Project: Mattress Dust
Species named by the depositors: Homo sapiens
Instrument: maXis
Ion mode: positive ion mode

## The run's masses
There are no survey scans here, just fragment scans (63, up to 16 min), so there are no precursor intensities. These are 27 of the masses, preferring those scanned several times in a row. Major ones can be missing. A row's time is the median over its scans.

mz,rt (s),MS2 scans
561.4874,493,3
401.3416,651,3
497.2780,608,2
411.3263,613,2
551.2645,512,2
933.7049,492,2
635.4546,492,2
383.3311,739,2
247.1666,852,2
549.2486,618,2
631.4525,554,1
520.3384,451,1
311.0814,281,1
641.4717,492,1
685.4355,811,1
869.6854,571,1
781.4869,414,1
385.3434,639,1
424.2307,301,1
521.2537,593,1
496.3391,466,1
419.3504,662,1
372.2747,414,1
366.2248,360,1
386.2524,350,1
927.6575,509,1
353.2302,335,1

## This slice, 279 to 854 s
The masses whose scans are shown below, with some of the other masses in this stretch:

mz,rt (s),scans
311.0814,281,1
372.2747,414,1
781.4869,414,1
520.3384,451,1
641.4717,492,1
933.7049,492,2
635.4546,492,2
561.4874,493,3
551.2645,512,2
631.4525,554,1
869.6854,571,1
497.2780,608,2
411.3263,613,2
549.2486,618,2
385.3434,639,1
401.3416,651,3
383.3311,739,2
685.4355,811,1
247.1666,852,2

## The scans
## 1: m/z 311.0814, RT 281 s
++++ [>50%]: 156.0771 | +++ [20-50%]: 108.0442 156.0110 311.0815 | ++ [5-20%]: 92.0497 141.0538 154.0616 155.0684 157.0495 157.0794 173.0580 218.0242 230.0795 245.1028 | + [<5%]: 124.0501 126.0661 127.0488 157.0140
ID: [M+H]+ of C12H14N4O4S, probably Sulfadimethoxine, COc1cc(NS(=O)(=O)c2ccc(N)cc2)nc(OC)n1. (p = 0.78). Class: Benzene and substituted derivatives.
Ranked candidates for C12H14N4O4S [M+H]+: Sulfadimethoxine, COc1cc(NS(=O)(=O)c2ccc(N)cc2)nc(OC)n1 (78%); sulphamoprine, COc1cc(OC)nc(NS(=O)(=O)c2ccc(N)cc2)n1 (9%); Sulfadoxine, COc1ncnc(NS(=O)(=O)c2ccc(N)cc2)c1OC (5%); not listed (8%)
Fragment ions: 311.0815 C12H15N4O4S+ (precursor); 245.1028 C12H13N4O2+ loss of H2O2S; 218.0242 C6H8N3O4S+ loss of C6H7N; 156.0771 C6H10N3O2+ loss of C6H5NO2S; 156.0110 C6H6NO2S+ loss of C6H9N3O2; 154.0616 C6H8N3O2+ loss of C6H7NO2S; 141.0538 C7H9O3+ loss of C5H6N4OS; 127.0488 C5H7N2O2+ loss of C7H8N2O2S; 108.0442 C6H6NO+; 92.0497 C6H6N+

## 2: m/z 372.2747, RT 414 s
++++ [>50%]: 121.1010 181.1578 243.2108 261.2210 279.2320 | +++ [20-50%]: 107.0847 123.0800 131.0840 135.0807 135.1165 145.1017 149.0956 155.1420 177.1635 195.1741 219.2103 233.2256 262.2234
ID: Likely formula C20H37NO5 ([M+H]+, ion C20H38NO5+). (p = 0.89). Class: Carboxylic acids and derivatives.
Ranked candidates for C20H37NO5 [M+H]+: CCCCCCCCC(O)C1CCC(CCCCC(=O)NCC(=O)O)O1 (in silico) (13%); not listed (87%)
Fragment ions: 279.2320 C18H31O2+ loss of C2H7NO3; 261.2210 C18H29O+; 243.2108 C18H27+; 233.2256 C17H29+ loss of C3H9NO5; 219.2103 C16H27+ loss of C4H11NO5; 195.1741 C13H23O+ loss of C7H15NO4; 181.1578 C12H21O+ loss of C8H17NO4; 177.1635 C13H21+ loss of C7H17NO5; 155.1420 C10H19O+; 149.0956 C10H13O+; 145.1017 C11H13+; 135.1165 C10H15+; 135.0807 C9H11O+; 131.0840 C10H11+; 123.0800 C8H11O+; 121.1010 C9H13+; 107.0847 C8H11+

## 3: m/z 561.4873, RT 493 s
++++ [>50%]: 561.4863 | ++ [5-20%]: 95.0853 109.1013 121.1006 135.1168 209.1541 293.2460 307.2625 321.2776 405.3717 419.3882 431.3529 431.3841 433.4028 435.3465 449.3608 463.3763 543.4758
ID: Composition C36H65O4+; not identified further. (p = 0.91). Class: Fatty Acyls. A better scan would help confirm this.
Fragment ions: 561.4863 C36H65O4+ (precursor); 543.4758 C36H63O3+ loss of H2O; 463.3763 C29H51O4+ loss of C7H14; 449.3608 C28H49O4+ loss of C8H16; 435.3465 C27H47O4+ loss of C9H18; 433.4028 C29H53O2+ loss of C7H12O2; 431.3841 C29H51O2+ loss of C7H14O2; 431.3529 C28H47O3+ loss of C8H18O; 419.3882 C28H51O2+ loss of C8H14O2; 405.3717 C27H49O2+ loss of C9H16O2; 321.2776 C21H37O2+; 307.2625 C20H35O2+; 293.2460 C19H33O2+; 209.1541 C13H21O2+; 135.1168 C10H15+; 121.1006 C9H13+; 109.1013 C8H13+; 95.0853 C7H11+

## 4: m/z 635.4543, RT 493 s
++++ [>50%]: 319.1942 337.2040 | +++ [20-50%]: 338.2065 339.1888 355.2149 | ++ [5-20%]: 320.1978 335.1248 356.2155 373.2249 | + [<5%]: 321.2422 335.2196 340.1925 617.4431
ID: Ranked ion formulas (unconfirmed): C38H59N4O4+ 0.13. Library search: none.

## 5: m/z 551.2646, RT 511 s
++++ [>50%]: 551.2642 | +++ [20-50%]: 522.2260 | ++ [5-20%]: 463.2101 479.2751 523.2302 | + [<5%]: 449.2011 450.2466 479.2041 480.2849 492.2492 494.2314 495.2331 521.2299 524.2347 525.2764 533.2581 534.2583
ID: Likely formula C33H34N4O4 ([M+H]+, ion C33H35N4O4+). (p = 0.75). Class: Tetrapyrroles and derivatives.
Ranked candidates for C33H34N4O4 [M+H]+: CCCC1=C(C)c2cc3nc(cc4[nH]c(cc5[nH]c6c(c1n2)C(=O)OC(=O)c6c5C)C(CC)C4C)C(C(C)=O)=C3C (20%); CCC1=C(C)C2=NC1=CC1=NC3=C(C(=O)OC(=O)C3=C1C)C1=NC(=CC3=NC(=C2)C(CC)=C3C)C(C)C1CCCO (in silico) (5%); not listed (75%)
Fragment ions: 551.2642 C33H35N4O4+ (precursor); 533.2581 C33H33N4O3+ loss of H2O; 494.2314 C32H32NO4+ loss of CH3N3; 479.2751 C31H35N4O+ loss of C2O3; 479.2041 C29H27N4O3+ loss of C4H8O; 463.2101 C29H27N4O2+ loss of C4H8O2; 450.2466 C31H32NO2+ loss of C2H3N3O2; 449.2011 C28H25N4O2+ loss of C5H10O2

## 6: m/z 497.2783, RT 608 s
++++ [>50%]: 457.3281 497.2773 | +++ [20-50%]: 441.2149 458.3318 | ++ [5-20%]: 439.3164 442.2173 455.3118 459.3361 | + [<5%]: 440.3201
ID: Best ion formula, uncertain: C28H43NaO4P+. Another ion of the same compound would help confirm this. Some main peaks are unassigned, so the spectrum may be mixed.

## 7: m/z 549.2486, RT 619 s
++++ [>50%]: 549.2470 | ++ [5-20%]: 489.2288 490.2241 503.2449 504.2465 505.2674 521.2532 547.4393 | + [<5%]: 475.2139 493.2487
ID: Neutral losses: CO to 521.2532, CH2O2 to 503.2449, C2H4O2 to 489.2288. No confident formula. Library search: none.

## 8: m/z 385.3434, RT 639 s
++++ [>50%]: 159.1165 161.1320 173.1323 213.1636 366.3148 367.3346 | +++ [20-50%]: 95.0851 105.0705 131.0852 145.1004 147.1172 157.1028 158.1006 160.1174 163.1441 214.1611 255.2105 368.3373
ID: Likely formula C27H44O ([M+H]+, ion C27H45O+). (p = 0.81). Class: Steroids and steroid derivatives.
Ranked candidates for C27H44O [M+H]+: Previtamin D3, CC1=C(C=CC2=CCCC3(C)C2CCC3C(C)CCCC(C)C)CC(O)CC1 (14%); not listed (86%)
Fragment ions: 367.3346 C27H43+ loss of H2O; 255.2105 C19H27+ loss of C8H18O; 213.1636 C16H21+ loss of C11H24O; 173.1323 C13H17+; 161.1320 C12H17+; 159.1165 C12H15+; 157.1028 C12H13+; 147.1172 C11H15+; 145.1004 C11H13+; 131.0852 C10H11+; 105.0705 C8H9+; 95.0851 C7H11+

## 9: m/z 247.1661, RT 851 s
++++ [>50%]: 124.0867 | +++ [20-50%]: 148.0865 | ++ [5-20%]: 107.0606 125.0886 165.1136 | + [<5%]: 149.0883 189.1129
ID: Best ion formula, uncertain: C12H19N6+. (p = 0.74).
Fragment ions: 165.1136 C8H13N4+ loss of C4H6N2; 148.0865 C8H10N3+ loss of C4H9N3; 124.0867 C6H10N3+ loss of C6H9N3; 107.0606 C6H7N2+ loss of C6H12N4

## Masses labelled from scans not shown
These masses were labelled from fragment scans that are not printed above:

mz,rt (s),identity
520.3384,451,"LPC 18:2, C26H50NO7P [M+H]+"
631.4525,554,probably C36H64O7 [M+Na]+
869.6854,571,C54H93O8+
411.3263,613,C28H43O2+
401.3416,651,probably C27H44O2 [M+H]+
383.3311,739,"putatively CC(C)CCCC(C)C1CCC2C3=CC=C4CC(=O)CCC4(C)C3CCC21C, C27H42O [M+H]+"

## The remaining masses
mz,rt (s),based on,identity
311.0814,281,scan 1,"likely Sulfadimethoxine, C12H14N4O4S [M+H]+, often an added standard"
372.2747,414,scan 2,probably C20H37NO5 [M+H]+
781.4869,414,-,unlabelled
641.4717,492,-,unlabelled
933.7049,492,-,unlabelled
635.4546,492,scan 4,unlabelled
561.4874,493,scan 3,probably C36H65O4+
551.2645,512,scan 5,probably C33H34N4O4 [M+H]+
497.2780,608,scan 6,tentatively C28H43NaO4P+ (the spectrum may be mixed)
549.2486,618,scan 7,unlabelled
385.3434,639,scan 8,probably C27H44O [M+H]+
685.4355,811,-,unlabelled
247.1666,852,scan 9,tentatively C12H19N6+